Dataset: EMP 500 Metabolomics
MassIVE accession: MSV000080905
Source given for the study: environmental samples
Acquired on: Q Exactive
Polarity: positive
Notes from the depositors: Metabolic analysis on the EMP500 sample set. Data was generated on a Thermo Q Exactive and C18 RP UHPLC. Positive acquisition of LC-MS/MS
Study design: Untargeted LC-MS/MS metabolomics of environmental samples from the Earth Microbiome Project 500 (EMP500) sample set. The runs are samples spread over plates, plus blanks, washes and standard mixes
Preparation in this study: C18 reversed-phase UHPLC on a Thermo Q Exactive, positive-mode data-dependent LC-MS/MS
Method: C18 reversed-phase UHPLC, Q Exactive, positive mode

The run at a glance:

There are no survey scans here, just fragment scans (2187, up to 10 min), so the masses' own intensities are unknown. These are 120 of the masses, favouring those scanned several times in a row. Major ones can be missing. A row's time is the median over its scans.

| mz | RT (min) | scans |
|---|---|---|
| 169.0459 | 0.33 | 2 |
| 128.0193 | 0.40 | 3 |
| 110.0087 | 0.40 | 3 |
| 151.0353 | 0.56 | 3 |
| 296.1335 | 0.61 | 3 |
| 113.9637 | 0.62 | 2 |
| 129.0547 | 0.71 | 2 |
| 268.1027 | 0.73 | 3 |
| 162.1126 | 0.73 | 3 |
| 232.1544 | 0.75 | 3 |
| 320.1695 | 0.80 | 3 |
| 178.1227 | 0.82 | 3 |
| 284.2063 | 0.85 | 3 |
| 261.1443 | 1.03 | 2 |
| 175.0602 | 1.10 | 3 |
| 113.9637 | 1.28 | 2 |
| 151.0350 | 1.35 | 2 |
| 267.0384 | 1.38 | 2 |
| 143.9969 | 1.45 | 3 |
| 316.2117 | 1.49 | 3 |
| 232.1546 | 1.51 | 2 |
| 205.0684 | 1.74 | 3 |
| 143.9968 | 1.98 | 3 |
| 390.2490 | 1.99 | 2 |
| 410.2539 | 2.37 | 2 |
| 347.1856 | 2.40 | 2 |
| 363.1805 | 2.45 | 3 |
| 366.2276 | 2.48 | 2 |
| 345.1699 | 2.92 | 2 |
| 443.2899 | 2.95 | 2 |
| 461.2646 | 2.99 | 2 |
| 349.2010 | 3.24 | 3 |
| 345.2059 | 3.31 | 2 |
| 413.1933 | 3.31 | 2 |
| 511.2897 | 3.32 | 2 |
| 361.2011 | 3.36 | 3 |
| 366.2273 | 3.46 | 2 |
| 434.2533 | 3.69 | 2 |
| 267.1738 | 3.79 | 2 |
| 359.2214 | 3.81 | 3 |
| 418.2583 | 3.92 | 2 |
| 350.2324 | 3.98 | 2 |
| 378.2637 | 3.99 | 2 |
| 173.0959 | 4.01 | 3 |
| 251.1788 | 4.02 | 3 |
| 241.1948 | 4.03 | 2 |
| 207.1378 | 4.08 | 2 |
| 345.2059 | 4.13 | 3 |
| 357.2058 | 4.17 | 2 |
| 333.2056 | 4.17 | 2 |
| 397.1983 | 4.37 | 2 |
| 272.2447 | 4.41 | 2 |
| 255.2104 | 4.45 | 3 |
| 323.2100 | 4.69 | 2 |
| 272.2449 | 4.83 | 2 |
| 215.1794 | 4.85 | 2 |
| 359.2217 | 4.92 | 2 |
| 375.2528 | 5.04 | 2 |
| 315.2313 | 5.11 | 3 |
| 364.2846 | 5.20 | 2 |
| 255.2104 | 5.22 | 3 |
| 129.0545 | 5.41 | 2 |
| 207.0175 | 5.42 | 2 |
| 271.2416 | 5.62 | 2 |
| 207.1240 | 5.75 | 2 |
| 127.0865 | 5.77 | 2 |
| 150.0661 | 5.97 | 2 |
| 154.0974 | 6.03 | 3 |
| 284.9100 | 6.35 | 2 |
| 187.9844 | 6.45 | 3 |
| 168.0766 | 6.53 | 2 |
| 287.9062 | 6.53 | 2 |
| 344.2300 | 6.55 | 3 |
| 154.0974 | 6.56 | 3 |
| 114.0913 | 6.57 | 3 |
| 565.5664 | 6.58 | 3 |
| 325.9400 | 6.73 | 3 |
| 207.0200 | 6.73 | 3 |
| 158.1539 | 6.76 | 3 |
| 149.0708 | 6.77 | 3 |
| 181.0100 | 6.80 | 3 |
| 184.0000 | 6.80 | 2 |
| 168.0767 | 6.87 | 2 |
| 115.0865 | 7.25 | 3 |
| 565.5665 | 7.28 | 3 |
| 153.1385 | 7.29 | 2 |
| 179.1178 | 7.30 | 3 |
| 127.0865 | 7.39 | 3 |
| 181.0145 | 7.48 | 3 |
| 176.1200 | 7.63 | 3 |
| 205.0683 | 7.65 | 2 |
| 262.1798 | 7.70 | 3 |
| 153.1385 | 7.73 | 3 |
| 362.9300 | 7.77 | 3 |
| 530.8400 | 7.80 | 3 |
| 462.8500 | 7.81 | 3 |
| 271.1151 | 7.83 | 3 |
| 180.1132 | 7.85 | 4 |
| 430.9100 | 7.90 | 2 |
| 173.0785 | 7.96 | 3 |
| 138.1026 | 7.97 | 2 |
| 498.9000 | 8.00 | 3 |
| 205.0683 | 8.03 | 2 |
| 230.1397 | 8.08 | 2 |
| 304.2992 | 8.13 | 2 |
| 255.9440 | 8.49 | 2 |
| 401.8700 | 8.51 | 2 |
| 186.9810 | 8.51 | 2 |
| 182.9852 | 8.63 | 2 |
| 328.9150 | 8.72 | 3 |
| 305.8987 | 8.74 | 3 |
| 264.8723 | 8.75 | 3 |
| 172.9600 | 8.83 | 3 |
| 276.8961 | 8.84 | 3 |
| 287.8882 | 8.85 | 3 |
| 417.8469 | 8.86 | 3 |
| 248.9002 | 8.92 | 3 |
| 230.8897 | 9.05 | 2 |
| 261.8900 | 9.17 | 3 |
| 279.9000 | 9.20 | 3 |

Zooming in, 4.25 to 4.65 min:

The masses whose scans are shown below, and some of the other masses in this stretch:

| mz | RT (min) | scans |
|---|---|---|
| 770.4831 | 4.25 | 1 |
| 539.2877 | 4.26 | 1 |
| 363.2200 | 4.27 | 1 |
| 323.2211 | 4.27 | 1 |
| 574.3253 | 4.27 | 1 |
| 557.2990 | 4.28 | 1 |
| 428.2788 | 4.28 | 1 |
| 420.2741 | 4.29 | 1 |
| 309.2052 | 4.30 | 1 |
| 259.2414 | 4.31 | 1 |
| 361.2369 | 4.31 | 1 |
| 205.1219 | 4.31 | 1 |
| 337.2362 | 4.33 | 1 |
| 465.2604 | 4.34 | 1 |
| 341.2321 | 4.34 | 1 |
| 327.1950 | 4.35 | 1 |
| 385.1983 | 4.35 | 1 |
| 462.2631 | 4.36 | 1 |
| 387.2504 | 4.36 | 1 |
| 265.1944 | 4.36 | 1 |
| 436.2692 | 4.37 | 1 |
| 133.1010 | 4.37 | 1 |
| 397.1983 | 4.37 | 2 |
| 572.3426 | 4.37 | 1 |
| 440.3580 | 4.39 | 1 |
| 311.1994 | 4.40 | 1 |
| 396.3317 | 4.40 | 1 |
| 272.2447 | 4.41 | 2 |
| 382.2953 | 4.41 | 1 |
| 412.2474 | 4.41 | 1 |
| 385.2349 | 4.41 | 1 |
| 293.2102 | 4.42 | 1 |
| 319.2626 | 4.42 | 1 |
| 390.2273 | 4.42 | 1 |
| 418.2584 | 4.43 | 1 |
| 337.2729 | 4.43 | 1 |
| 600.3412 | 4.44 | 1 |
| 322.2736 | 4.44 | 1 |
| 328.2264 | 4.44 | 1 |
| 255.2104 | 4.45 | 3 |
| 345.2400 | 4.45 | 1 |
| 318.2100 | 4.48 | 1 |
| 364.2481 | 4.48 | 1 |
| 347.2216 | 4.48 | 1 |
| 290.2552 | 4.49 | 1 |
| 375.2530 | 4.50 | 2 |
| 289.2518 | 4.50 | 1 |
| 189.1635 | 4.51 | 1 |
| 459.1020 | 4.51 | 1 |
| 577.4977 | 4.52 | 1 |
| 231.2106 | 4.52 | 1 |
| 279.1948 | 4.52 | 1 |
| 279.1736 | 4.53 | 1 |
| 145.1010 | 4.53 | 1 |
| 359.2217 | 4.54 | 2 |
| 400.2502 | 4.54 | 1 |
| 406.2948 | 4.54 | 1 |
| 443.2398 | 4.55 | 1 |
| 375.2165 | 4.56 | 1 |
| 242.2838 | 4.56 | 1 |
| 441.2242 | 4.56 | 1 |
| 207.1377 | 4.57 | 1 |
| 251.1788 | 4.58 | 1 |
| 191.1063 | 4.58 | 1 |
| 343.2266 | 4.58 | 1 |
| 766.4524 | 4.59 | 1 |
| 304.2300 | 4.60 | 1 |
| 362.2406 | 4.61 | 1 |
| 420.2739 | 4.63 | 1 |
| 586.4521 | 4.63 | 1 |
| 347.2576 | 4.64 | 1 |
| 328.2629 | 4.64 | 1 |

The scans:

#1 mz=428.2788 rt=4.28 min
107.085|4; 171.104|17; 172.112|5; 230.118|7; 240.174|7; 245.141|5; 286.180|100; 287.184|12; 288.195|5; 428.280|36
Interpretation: Ion C26H38NO4+, likely [M+H]+ of C26H37NO4; structure open.
Fragment ions:
  m/z 428.280 precursor
  m/z 288.195 C18H26NO2+ (C8H12O2 lost)
  m/z 286.180 C18H24NO2+ (C8H14O2 lost)
  m/z 240.174 C17H22N+ (C9H16O4 lost)
  m/z 230.118 C14H16NO2+ (C12H22O2 lost)
  m/z 172.112 C12H14N+
  m/z 171.104 C12H13N+•
  m/z 107.085 C8H11+

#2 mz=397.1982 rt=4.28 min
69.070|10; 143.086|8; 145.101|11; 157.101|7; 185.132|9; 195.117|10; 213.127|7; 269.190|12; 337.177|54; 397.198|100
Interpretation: Ion C22H30NaO5+, likely [M+Na]+ of C22H30O5; structure open.
Fragment ions:
  m/z 397.198 precursor
  m/z 337.177 C20H26NaO3+ (C2H4O2 lost)
  m/z 269.190 C19H25O+ (C3H5NaO4 lost)
  m/z 213.127 C15H17O+ (C7H13NaO4 lost)
  m/z 195.117 C15H15+
  m/z 185.132 C14H17+
  m/z 157.101 C12H13+
  m/z 145.101 C11H13+
  m/z 143.086 C11H11+
  m/z 69.070 C5H9+

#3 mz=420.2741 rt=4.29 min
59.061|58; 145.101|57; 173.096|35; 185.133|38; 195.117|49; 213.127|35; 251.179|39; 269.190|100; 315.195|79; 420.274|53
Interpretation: Ion C24H38NO5+, likely [M+NH4]+ of C24H34O5; structure open.
Fragment ions:
  m/z 420.274 precursor
  m/z 315.195 C20H27O3+ (C4H11NO2 lost)
  m/z 269.190 C19H25O+ (C5H13NO4 lost)
  m/z 213.127 C15H17O+
  m/z 195.117 C15H15+
  m/z 185.133 C14H17+
  m/z 173.096 C12H13O+
  m/z 145.101 C11H13+

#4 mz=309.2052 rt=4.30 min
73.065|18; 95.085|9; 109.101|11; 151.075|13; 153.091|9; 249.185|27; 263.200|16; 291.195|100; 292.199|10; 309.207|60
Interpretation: The ion is C18H29O4+.
Fragment ions:
  m/z 309.207 precursor
  m/z 291.195 C18H27O3+ (H2O lost)
  m/z 263.200 C17H27O2+ (CH2O2 lost)
  m/z 249.185 C16H25O2+ (C2H4O2 lost)
  m/z 153.091 C9H13O2+ (C9H16O2 lost)
  m/z 151.075 C9H11O2+ (C9H18O2 lost)
  m/z 109.101 C8H13+
  m/z 95.085 C7H11+
  m/z 73.065 C4H9O+

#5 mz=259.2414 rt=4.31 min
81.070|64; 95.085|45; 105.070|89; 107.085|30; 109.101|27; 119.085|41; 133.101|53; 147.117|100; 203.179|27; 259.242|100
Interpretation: The ion is C19H31+.
Fragment ions:
  m/z 259.242 precursor
  m/z 203.179 C15H23+ (C4H8 lost)
  m/z 147.117 C11H15+ (C8H16 lost)
  m/z 133.101 C10H13+ (C9H18 lost)
  m/z 119.085 C9H11+ (C10H20 lost)
  m/z 109.101 C8H13+ (C11H18 lost)
  m/z 107.085 C8H11+ (C11H20 lost)
  m/z 105.070 C8H9+ (C11H22 lost)
  m/z 95.085 C7H11+ (C12H20 lost)
  m/z 81.070 C6H9+ (C13H22 lost)

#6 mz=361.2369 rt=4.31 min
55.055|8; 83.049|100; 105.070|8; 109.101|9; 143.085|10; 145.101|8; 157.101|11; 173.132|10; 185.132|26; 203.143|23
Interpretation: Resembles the [M+H]+ spectrum of Stenbolone acetate (CC(=O)OC1CCC2C3CCC4CC(=O)C(C)=CC4(C)C3CCC12C, m/z 345.2424); the precursor differs by +O. (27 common, 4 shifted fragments) So [M+H]+ of C22H32O4. The link is tentative.
Fragment ions:
  m/z 203.143 C14H19O+ (C8H14O3 lost)
  m/z 185.132 C14H17+ (C8H16O4 lost)
  m/z 173.132 C13H17+ (C9H16O4 lost)
  m/z 157.101 C12H13+
  m/z 145.101 C11H13+
  m/z 143.085 C11H11+
  m/z 109.101 C8H13+
  m/z 105.070 C8H9+
  m/z 83.049 C5H7O+
  m/z 55.055 C4H7+

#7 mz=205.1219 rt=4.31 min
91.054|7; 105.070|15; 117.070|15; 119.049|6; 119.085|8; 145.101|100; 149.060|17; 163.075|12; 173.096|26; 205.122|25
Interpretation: The ion is C13H17O2+.
Fragment ions:
  m/z 205.122 precursor
  m/z 173.096 C12H13O+ (CH4O lost)
  m/z 163.075 C10H11O2+ (C3H6 lost)
  m/z 149.060 C9H9O2+ (C4H8 lost)
  m/z 145.101 C11H13+ (C2H4O2 lost)
  m/z 119.085 C9H11+ (C4H6O2 lost)
  m/z 119.049 C8H7O+ (C5H10O lost)
  m/z 117.070 C9H9+ (C4H8O2 lost)
  m/z 105.070 C8H9+ (C5H8O2 lost)
  m/z 91.054 C7H7+ (C6H10O2 lost)

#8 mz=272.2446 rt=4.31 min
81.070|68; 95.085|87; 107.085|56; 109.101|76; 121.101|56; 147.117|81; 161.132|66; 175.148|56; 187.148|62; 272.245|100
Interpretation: No formula scored well. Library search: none.

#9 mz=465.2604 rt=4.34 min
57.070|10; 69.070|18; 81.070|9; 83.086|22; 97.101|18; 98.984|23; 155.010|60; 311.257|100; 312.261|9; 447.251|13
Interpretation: A weak lead: LPG 16:1, C22H43O9P, [M+H-H2O]+.
Fragment ions:
  m/z 447.251 C22H40O7P+ (H2O lost)
  m/z 311.257 C19H35O3+ (C3H7O5P lost)
  m/z 155.010 C3H8O5P+
  m/z 98.984 H4O4P+
  m/z 97.101 C7H13+
  m/z 83.086 C6H11+
  m/z 81.070 C6H9+
  m/z 69.070 C5H9+
  m/z 57.070 C4H9+

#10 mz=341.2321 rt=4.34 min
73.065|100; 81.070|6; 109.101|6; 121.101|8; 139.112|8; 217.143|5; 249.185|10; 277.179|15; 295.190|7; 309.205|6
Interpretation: The ion is C19H33O5+. Another ion of the same compound would help confirm this.
Fragment ions:
  m/z 309.205 C18H29O4+ (CH4O lost)
  m/z 295.190 C17H27O4+ (C2H6O lost)
  m/z 277.179 C17H25O3+
  m/z 249.185 C16H25O2+ (C3H8O3 lost)
  m/z 217.143 C11H21O4+ (C8H12O lost)
  m/z 139.112 C9H15O+
  m/z 121.101 C9H13+
  m/z 109.101 C8H13+
  m/z 81.070 C6H9+
  m/z 73.065 C4H9O+

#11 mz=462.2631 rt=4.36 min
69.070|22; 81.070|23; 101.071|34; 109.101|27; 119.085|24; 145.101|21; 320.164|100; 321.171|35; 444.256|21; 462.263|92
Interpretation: Small ions: 145.101 C11H13+, 119.085 C9H11+, 109.101 C8H13+, 101.071 C4H9N2O+, 81.070 C6H9+, 69.070 C5H9+. No formula scored well. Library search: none.

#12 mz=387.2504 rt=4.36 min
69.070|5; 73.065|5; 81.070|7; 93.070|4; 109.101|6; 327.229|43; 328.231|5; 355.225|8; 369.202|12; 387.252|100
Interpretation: Ion C22H36NaO4+, likely [M+Na]+ of C22H36O4; structure open.
Fragment ions:
  m/z 387.252 precursor
  m/z 355.225 C21H32NaO3+ (CH4O lost)
  m/z 327.229 C20H32NaO2+ (C2H4O2 lost)
  m/z 109.101 C8H13+
  m/z 93.070 C7H9+
  m/z 81.070 C6H9+
  m/z 73.065 C4H9O+
  m/z 69.070 C5H9+

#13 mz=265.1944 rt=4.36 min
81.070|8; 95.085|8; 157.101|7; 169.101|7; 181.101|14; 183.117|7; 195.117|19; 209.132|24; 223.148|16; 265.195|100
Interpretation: The ion is C20H25+.
Fragment ions:
  m/z 265.195 precursor
  m/z 223.148 C17H19+ (C3H6 lost)
  m/z 209.132 C16H17+ (C4H8 lost)
  m/z 195.117 C15H15+ (C5H10 lost)
  m/z 183.117 C14H15+ (C6H10 lost)
  m/z 181.101 C14H13+ (C6H12 lost)
  m/z 169.101 C13H13+ (C7H12 lost)
  m/z 157.101 C12H13+ (C8H12 lost)
  m/z 95.085 C7H11+ (C13H14 lost)
  m/z 81.070 C6H9+ (C14H16 lost)

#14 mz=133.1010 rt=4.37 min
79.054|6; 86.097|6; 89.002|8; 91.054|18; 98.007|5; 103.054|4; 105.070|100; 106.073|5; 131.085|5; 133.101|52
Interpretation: The ion is C10H13+.
Fragment ions:
  m/z 133.101 precursor
  m/z 105.070 C8H9+ (C2H4 lost)
  m/z 91.054 C7H7+ (C3H6 lost)
  m/z 79.054 C6H7+ (C4H6 lost)

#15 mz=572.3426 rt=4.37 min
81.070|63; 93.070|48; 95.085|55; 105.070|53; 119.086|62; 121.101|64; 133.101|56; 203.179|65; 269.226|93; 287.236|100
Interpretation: Ion C29H50NO10+, likely [M+NH4]+ of C29H46O10; structure open.
Fragment ions:
  m/z 287.236 C20H31O+
  m/z 269.226 C20H29+
  m/z 203.179 C15H23+
  m/z 133.101 C10H13+
  m/z 121.101 C9H13+
  m/z 119.086 C9H11+
  m/z 105.070 C8H9+
  m/z 95.085 C7H11+
  m/z 93.070 C7H9+
  m/z 81.070 C6H9+

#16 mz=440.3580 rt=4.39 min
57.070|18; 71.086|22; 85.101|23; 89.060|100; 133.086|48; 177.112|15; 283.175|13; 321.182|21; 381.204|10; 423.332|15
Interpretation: Tentatively CCCCCCCCCCOCCOCCOCCOCCOCCOCCO or a related isomer (C22H46O7, [M+NH4]+). Class: Organooxygen compounds.
Fragment ions:
  m/z 423.332 C22H47O7+ (NH3 lost)
  m/z 283.175 C12H27O7+ (C10H23N lost)
  m/z 177.112 C8H17O4+
  m/z 133.086 C6H13O3+
  m/z 89.060 C4H9O2+
  m/z 85.101 C6H13+
  m/z 71.086 C5H11+
  m/z 57.070 C4H9+

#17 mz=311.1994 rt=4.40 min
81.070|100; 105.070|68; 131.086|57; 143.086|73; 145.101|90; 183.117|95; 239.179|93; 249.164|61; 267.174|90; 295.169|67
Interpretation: The ion is C21H27O2+.
Fragment ions:
  m/z 295.169 C20H23O2+ (CH4 lost)
  m/z 267.174 C19H23O+ (C2H4O lost)
  m/z 249.164 C19H21+ (C2H6O2 lost)
  m/z 239.179 C18H23+ (C3H4O2 lost)
  m/z 183.117 C14H15+ (C7H12O2 lost)
  m/z 145.101 C11H13+ (C10H14O2 lost)
  m/z 143.086 C11H11+ (C10H16O2 lost)
  m/z 131.086 C10H11+ (C11H16O2 lost)
  m/z 105.070 C8H9+
  m/z 81.070 C6H9+

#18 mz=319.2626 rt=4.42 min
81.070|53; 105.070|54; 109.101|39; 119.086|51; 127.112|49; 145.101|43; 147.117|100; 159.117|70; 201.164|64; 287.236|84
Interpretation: The ion is C21H35O2+.
Fragment ions:
  m/z 287.236 C20H31O+ (CH4O lost)
  m/z 201.164 C15H21+ (C6H14O2 lost)
  m/z 159.117 C12H15+ (C9H20O2 lost)
  m/z 147.117 C11H15+ (C10H20O2 lost)
  m/z 145.101 C11H13+ (C10H22O2 lost)
  m/z 127.112 C8H15O+ (C13H20O lost)
  m/z 119.086 C9H11+
  m/z 109.101 C8H13+
  m/z 105.070 C8H9+
  m/z 81.070 C6H9+

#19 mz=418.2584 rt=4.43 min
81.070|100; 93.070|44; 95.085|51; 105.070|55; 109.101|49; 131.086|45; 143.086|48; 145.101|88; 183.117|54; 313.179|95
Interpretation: The ion is C24H36NO5+.
Fragment ions:
  m/z 313.179 C20H25O3+ (C4H11NO2 lost)
  m/z 183.117 C14H15+
  m/z 145.101 C11H13+
  m/z 143.086 C11H11+
  m/z 131.086 C10H11+
  m/z 109.101 C8H13+
  m/z 105.070 C8H9+
  m/z 95.085 C7H11+
  m/z 93.070 C7H9+
  m/z 81.070 C6H9+

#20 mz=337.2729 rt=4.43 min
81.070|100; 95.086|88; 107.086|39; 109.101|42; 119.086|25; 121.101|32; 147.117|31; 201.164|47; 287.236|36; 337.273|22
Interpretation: Ion C21H37O3+, likely [M+H]+ of C21H36O3; structure open.
Possible structures for C21H36O3 [M+H]+ (probability):
  Pregnanetriol, CC(O)C1(O)CCC2C3CCC4CC(O)CCC4(C)C3CCC21C, p=46%
  C=CC1(C)CC(O)C2(C)C(C)CCC3(CCC(OC)C32)C(C)C1O, p=12%
  COC1(OC)CCC2(C)C(CCC3C2CCC2(C)CCCC32O)C1, p=4%
  COC1(OC)CCC2(C)C(CCC3C4CCC(O)C4(C)CCC32)C1, p=3%
  other, p=35%
Fragment ions:
  m/z 337.273 precursor
  m/z 287.236 C20H31O+
  m/z 147.117 C11H15+ (C10H22O3 lost)
  m/z 121.101 C9H13+
  m/z 119.086 C9H11+
  m/z 109.101 C8H13+
  m/z 107.086 C8H11+
  m/z 95.086 C7H11+
  m/z 81.070 C6H9+

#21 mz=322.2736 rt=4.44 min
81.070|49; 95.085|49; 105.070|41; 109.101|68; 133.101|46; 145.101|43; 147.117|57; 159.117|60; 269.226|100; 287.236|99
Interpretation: Ion C20H36NO2+, likely [M+NH4]+ of C20H32O2; structure open.
Fragment ions:
  m/z 287.236 C20H31O+ (H2O + NH3 lost)
  m/z 269.226 C20H29+ (2 H2O + NH3 lost)
  m/z 159.117 C12H15+
  m/z 147.117 C11H15+ (C9H21NO2 lost)
  m/z 145.101 C11H13+
  m/z 133.101 C10H13+ (C10H23NO2 lost)
  m/z 109.101 C8H13+
  m/z 105.070 C8H9+
  m/z 95.085 C7H11+
  m/z 81.070 C6H9+

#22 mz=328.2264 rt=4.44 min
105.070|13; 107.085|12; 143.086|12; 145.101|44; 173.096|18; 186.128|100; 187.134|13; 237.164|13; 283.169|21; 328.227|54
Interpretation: The ion is C21H30NO2+.
Fragment ions:
  m/z 328.227 precursor
  m/z 283.169 C19H23O2+ (C2H7N lost)
  m/z 237.164 C18H21+ (C3H9NO2 lost)
  m/z 186.128 C13H16N+ (C8H14O2 lost)
  m/z 173.096 C12H13O+ (C9H17NO lost)
  m/z 145.101 C11H13+ (C10H17NO2 lost)
  m/z 143.086 C11H11+ (C10H19NO2 lost)
  m/z 107.085 C8H11+
  m/z 105.070 C8H9+

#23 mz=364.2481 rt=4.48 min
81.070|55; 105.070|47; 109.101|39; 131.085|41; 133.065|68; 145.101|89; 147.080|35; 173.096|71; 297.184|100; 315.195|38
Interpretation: The ion is C21H34NO4+.
Fragment ions:
  m/z 315.195 C20H27O3+
  m/z 297.184 C20H25O2+
  m/z 173.096 C12H13O+ (C9H21NO3 lost)
  m/z 147.080 C10H11O+
  m/z 145.101 C11H13+
  m/z 133.065 C9H9O+
  m/z 131.085 C10H11+
  m/z 109.101 C8H13+
  m/z 105.070 C8H9+
  m/z 81.070 C6H9+

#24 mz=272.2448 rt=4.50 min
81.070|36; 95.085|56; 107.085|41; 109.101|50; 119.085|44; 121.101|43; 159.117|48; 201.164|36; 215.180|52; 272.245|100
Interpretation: Ion formula probably C20H31+. What was isolated is the M+1 isotope of that ion.

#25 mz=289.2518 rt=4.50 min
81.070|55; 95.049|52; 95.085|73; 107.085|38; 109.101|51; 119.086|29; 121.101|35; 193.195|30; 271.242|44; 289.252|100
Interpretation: The ion is C20H33O+.
Fragment ions:
  m/z 289.252 precursor
  m/z 271.242 C20H31+ (H2O lost)
  m/z 193.195 C14H25+ (C6H8O lost)
  m/z 121.101 C9H13+ (C11H20O lost)
  m/z 119.086 C9H11+ (C11H22O lost)
  m/z 109.101 C8H13+ (C12H20O lost)
  m/z 107.085 C8H11+ (C12H22O lost)
  m/z 95.085 C7H11+ (C13H22O lost)
  m/z 95.049 C6H7O+ (C14H26 lost)
  m/z 81.070 C6H9+

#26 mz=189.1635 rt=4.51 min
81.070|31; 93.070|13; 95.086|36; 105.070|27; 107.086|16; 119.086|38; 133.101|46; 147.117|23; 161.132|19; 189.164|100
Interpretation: The ion is C14H21+.
Fragment ions:
  m/z 189.164 precursor
  m/z 161.132 C12H17+ (C2H4 lost)
  m/z 147.117 C11H15+ (C3H6 lost)
  m/z 133.101 C10H13+ (C4H8 lost)
  m/z 119.086 C9H11+ (C5H10 lost)
  m/z 107.086 C8H11+ (C6H10 lost)
  m/z 105.070 C8H9+ (C6H12 lost)
  m/z 95.086 C7H11+ (C7H10 lost)
  m/z 93.070 C7H9+ (C7H12 lost)
  m/z 81.070 C6H9+ (C8H12 lost)

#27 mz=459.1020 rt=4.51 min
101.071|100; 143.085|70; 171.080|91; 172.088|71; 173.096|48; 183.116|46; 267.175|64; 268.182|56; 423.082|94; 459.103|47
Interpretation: Neutral losses: 2 H2O to 423.082. Small ions: 143.085 C11H11+, 101.071 C4H9N2O+. Formula candidates: C21H24BrN4O3+, score 0.13. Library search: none.

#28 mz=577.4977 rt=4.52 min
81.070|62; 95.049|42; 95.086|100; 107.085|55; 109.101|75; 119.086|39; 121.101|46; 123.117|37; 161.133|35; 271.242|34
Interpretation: Ion formula probably C40H65O2+.
Fragment ions:
  m/z 271.242 C20H31+
  m/z 161.133 C12H17+
  m/z 123.117 C9H15+
  m/z 121.101 C9H13+
  m/z 119.086 C9H11+
  m/z 109.101 C8H13+
  m/z 107.085 C8H11+
  m/z 95.086 C7H11+
  m/z 95.049 C6H7O+
  m/z 81.070 C6H9+

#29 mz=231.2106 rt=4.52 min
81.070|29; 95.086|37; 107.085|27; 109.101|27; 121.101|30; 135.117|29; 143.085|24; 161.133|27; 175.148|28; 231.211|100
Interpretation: The ion is C17H27+.
Possible structures for C17H28O [M+H-H2O]+ (probability):
  OC1(C2CCC3CCCCC3C2)C2CCCCC21, p=10%
  8-(cyclohepten-1-yl)spiro[4.5]decan-8-ol, OC1(C2=CCCCCC2)CCC2(CCCC2)CC1, p=5%
  di(cycloocten-1-yl)methanol, OC(C1=CCCCCCC1)C1=CCCCCCC1, p=4%
  other, p=81%
Fragment ions:
  m/z 231.211 precursor
  m/z 175.148 C13H19+ (C4H8 lost)
  m/z 161.133 C12H17+ (C5H10 lost)
  m/z 135.117 C10H15+ (C7H12 lost)
  m/z 121.101 C9H13+ (C8H14 lost)
  m/z 109.101 C8H13+ (C9H14 lost)
  m/z 107.085 C8H11+ (C9H16 lost)
  m/z 95.086 C7H11+ (C10H16 lost)
  m/z 81.070 C6H9+ (C11H18 lost)

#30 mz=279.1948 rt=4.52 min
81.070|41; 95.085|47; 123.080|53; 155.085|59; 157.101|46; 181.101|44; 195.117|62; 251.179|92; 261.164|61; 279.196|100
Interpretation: Ion formula probably C17H27O3+.
Fragment ions:
  m/z 279.196 precursor
  m/z 195.117 C15H15+
  m/z 181.101 C14H13+
  m/z 123.080 C8H11O+ (C9H16O2 lost)
  m/z 95.085 C7H11+ (C10H16O3 lost)
  m/z 81.070 C6H9+ (C11H18O3 lost)

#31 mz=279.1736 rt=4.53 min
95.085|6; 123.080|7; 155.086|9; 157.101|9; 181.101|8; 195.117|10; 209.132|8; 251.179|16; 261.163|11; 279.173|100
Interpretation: The ion is C20H23O+.
Fragment ions:
  m/z 279.173 precursor
  m/z 261.163 C20H21+ (H2O lost)
  m/z 251.179 C19H23+ (CO lost)
  m/z 209.132 C16H17+ (C4H6O lost)
  m/z 195.117 C15H15+ (C5H8O lost)
  m/z 181.101 C14H13+ (C6H10O lost)
  m/z 157.101 C12H13+ (C8H10O lost)
  m/z 155.086 C12H11+ (C8H12O lost)
  m/z 123.080 C8H11O+ (C12H12 lost)
  m/z 95.085 C7H11+ (C13H12O lost)

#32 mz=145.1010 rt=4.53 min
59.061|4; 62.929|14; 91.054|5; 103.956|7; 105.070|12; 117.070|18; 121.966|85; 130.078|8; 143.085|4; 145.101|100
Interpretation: Ion formula probably C11H13+. May be an in-source fragment.

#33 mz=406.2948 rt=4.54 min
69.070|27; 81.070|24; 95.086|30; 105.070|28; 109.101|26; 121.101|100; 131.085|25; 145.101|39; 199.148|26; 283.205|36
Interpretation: Ion C24H40NO4+, likely [M+NH4]+ of C24H36O4; structure open.
Fragment ions:
  m/z 199.148 C15H19+
  m/z 145.101 C11H13+
  m/z 131.085 C10H11+
  m/z 121.101 C9H13+
  m/z 109.101 C8H13+
  m/z 105.070 C8H9+
  m/z 95.086 C7H11+
  m/z 81.070 C6H9+
  m/z 69.070 C5H9+

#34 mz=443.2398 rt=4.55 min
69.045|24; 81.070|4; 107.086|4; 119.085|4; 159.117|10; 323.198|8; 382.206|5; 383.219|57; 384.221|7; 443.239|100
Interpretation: Ion C24H36NaO6+, likely [M+Na]+ of C24H36O6; structure open. Class: Prenol lipids.
Fragment ions:
  m/z 443.239 precursor
  m/z 383.219 C22H32NaO4+ (C2H4O2 lost)
  m/z 323.198 C20H28NaO2+ (C4H8O4 lost)
  m/z 159.117 C12H15+
  m/z 119.085 C9H11+
  m/z 107.086 C8H11+
  m/z 81.070 C6H9+

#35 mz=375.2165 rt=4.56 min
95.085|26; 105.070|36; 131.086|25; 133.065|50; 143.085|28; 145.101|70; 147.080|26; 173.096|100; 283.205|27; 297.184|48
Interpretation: Ion C22H31O5+, likely [M+H]+ of C22H30O5; structure open.
Possible structures for C22H30O5 [M+H]+ (probability):
  CC(=O)OC1OC(=O)C(CCC=C(C)C)C2CCC(C)=CCC=C(C=O)C12, p=25%
  other, p=75%
Fragment ions:
  m/z 297.184 C20H25O2+ (C2H6O3 lost)
  m/z 283.205 C20H27O+ (C2H4O4 lost)
  m/z 173.096 C12H13O+
  m/z 147.080 C10H11O+
  m/z 145.101 C11H13+
  m/z 143.085 C11H11+
  m/z 133.065 C9H9O+
  m/z 131.086 C10H11+
  m/z 105.070 C8H9+
  m/z 95.085 C7H11+

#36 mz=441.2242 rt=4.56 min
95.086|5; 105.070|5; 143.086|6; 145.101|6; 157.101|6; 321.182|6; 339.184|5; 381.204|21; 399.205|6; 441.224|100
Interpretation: Ion C24H34NaO6+, likely [M+Na]+ of C24H34O6; structure open.
Fragment ions:
  m/z 441.224 precursor
  m/z 381.204 C22H30NaO4+ (C2H4O2 lost)
  m/z 321.182 C20H26NaO2+ (C4H8O4 lost)
  m/z 157.101 C12H13+
  m/z 145.101 C11H13+
  m/z 143.086 C11H11+
  m/z 105.070 C8H9+
  m/z 95.086 C7H11+

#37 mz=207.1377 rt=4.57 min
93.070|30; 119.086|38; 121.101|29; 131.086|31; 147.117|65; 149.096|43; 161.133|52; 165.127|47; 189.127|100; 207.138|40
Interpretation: The ion is C13H19O2+.
Fragment ions:
  m/z 207.138 precursor
  m/z 189.127 C13H17O+ (H2O lost)
  m/z 165.127 C11H17O+ (C2H2O lost)
  m/z 161.133 C12H17+ (CH2O2 lost)
  m/z 149.096 C10H13O+ (C3H6O lost)
  m/z 147.117 C11H15+ (C2H4O2 lost)
  m/z 131.086 C10H11+ (C3H8O2 lost)
  m/z 121.101 C9H13+ (C4H6O2 lost)
  m/z 119.086 C9H11+ (C4H8O2 lost)
  m/z 93.070 C7H9+ (C6H10O2 lost)

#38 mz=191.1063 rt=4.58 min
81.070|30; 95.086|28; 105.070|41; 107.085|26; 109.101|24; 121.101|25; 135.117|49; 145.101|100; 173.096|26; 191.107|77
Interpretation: The ion is C12H15O2+.
Fragment ions:
  m/z 191.107 precursor
  m/z 173.096 C12H13O+ (H2O lost)
  m/z 145.101 C11H13+ (CH2O2 lost)
  m/z 135.117 C10H15+ (C2O2 lost)
  m/z 121.101 C9H13+ (C3H2O2 lost)
  m/z 109.101 C8H13+ (C4H2O2 lost)
  m/z 107.085 C8H11+ (C4H4O2 lost)
  m/z 105.070 C8H9+ (C4H6O2 lost)
  m/z 95.086 C7H11+ (C5H4O2 lost)
  m/z 81.070 C6H9+ (C6H6O2 lost)

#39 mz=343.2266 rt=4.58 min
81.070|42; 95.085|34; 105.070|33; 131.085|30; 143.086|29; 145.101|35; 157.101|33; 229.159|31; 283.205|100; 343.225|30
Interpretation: The ion is C22H31O3+.
Fragment ions:
  m/z 343.225 precursor
  m/z 283.205 C20H27O+ (C2H4O2 lost)
  m/z 229.159 C16H21O+ (C6H10O2 lost)
  m/z 157.101 C12H13+ (C10H18O3 lost)
  m/z 145.101 C11H13+ (C11H18O3 lost)
  m/z 143.086 C11H11+
  m/z 131.085 C10H11+
  m/z 105.070 C8H9+
  m/z 95.085 C7H11+
  m/z 81.070 C6H9+

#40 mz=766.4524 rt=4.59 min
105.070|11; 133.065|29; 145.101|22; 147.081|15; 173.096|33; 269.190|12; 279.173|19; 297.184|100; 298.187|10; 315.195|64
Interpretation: Elutes with scan 35, and the two masses fit one molecule, C22H30O5, as [M+H]+ there and [2M+NH4]+ here. The ion is then C44H64NO10+.
Fragment ions:
  m/z 315.195 C20H27O3+
  m/z 297.184 C20H25O2+
  m/z 279.173 C20H23O+
  m/z 269.190 C19H25O+
  m/z 173.096 C12H13O+
  m/z 147.081 C10H11O+
  m/z 145.101 C11H13+
  m/z 133.065 C9H9O+
  m/z 105.070 C8H9+

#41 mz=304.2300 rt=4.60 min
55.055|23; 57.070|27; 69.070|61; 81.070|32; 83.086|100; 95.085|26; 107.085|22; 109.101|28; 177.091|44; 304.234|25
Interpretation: Small ions: 95.085 C7H11+, 83.086 C6H11+, 81.070 C6H9+, 69.070 C5H9+, 57.070 C4H9+, 55.055 C4H7+. No formula scored well. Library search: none.

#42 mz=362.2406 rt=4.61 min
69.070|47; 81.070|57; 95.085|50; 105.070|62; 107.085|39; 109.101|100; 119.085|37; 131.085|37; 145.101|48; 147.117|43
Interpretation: Small ions: 147.117 C11H15+, 145.101 C11H13+, 131.085 C10H11+, 119.085 C9H11+, 109.101 C8H13+, 107.085 C8H11+, 105.070 C8H9+, 95.085 C7H11+, 81.070 C6H9+, 69.070 C5H9+. No formula scored well. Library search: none.

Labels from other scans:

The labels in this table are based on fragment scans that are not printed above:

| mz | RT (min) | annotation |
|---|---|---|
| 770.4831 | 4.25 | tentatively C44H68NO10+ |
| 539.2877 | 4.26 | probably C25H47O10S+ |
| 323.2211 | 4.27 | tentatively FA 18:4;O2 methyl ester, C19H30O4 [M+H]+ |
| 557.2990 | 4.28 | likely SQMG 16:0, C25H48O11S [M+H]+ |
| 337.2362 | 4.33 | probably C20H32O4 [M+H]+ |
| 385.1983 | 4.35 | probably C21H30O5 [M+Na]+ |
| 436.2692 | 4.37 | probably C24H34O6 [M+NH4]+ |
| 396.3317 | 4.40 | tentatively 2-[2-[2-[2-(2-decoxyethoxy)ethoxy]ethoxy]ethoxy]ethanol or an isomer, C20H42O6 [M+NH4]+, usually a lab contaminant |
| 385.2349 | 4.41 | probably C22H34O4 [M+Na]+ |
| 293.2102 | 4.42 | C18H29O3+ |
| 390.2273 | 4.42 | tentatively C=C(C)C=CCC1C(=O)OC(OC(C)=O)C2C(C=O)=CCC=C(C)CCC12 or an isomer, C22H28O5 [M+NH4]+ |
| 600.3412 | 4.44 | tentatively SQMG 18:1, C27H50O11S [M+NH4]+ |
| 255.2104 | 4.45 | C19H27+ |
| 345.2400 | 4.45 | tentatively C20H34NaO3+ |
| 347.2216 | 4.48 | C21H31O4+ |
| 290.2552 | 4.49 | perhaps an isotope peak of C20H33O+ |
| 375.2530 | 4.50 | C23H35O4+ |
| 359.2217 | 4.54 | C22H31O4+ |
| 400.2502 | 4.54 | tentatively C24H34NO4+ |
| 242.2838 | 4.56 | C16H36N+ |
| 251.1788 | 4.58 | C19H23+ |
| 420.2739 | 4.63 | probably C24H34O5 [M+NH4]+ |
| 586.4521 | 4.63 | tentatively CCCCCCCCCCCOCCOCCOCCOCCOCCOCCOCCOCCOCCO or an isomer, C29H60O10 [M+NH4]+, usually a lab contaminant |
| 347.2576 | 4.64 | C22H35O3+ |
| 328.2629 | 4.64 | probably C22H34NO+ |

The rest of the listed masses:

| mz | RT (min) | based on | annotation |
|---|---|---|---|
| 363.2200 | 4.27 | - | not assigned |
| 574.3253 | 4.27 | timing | probably [M+NH4]+ of the molecule that gives 557.2990 (likely SQMG 16:0) |
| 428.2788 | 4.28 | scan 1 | probably C26H37NO4 [M+H]+ |
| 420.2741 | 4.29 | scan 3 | probably C24H34O5 [M+NH4]+ |
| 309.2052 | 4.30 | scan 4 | C18H29O4+ |
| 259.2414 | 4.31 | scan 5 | C19H31+ |
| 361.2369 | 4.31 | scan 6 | probably C22H32O4 [M+H]+ |
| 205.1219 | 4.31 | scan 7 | C13H17O2+ |
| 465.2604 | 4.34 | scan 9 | tentatively LPG 16:1, C22H43O9P [M+H-H2O]+ |
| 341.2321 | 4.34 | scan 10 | probably C19H33O5+ |
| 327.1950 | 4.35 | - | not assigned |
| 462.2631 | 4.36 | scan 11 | not assigned |
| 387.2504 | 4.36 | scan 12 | probably C22H36O4 [M+Na]+ |
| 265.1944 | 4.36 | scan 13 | C20H25+ |
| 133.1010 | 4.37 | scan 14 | C10H13+ |
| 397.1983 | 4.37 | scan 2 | probably C22H30O5 [M+Na]+ |
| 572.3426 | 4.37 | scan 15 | probably C29H46O10 [M+NH4]+ |
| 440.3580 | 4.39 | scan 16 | tentatively CCCCCCCCCCOCCOCCOCCOCCOCCOCCO or an isomer, C22H46O7 [M+NH4]+, usually a lab contaminant |
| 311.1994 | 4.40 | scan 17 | C21H27O2+ |
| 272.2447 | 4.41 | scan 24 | perhaps an isotope peak of C20H31+ |
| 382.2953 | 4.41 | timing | probably [M+NH4]+ of the molecule that gives 387.2504 (C22H36O4) |
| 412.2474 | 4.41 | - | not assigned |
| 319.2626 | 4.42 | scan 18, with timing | probably [M+H-H2O]+ of the molecule that gives 337.2729 (C21H36O3) |
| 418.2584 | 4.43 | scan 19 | C24H36NO5+ |
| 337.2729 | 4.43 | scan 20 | probably C21H36O3 [M+H]+ |
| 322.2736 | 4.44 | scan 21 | probably C20H32O2 [M+NH4]+ |
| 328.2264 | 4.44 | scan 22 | C21H30NO2+ |
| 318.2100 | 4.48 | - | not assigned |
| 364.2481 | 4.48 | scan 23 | C21H34NO4+ |
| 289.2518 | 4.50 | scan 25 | C20H33O+ |
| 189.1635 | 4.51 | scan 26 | C14H21+ |
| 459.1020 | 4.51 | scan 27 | not assigned |
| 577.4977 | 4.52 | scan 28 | tentatively C40H65O2+ |
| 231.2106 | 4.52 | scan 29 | C17H27+ |
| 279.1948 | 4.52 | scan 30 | tentatively C17H27O3+ |
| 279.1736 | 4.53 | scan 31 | C20H23O+ |
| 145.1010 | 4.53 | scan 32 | tentatively C11H13+ |
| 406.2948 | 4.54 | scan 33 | probably C24H36O4 [M+NH4]+ |
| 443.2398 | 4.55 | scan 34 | probably C24H36O6 [M+Na]+ |
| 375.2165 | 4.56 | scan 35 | probably C22H30O5 [M+H]+ |
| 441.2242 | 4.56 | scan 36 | probably C24H34O6 [M+Na]+ |
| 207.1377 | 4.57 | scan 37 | C13H19O2+ |
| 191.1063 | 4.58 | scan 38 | C12H15O2+ |
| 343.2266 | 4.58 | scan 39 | C22H31O3+ |
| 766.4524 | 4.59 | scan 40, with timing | probably [2M+NH4]+ of the molecule that gives 375.2165 (C22H30O5) |
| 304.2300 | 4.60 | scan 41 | not assigned |
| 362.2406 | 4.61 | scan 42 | not assigned |

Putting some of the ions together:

- At 4.28 min, 2 masses probably come from one molecule, likely SQMG 16:0 (C25H48O11S): 557.2990 [M+H]+ and 574.3253 [M+NH4]+.
- At 4.36 min, 2 masses probably come from one molecule, C22H36O4: 387.2504 [M+Na]+ and 382.2953 [M+NH4]+.
- At 4.43 min, 2 masses probably come from one molecule, C21H36O3: 337.2729 [M+H]+ and 319.2626 [M+H-H2O]+.
- At 4.56 min, 2 masses probably come from one molecule, C22H30O5: 375.2165 [M+H]+ and 766.4524 [2M+NH4]+.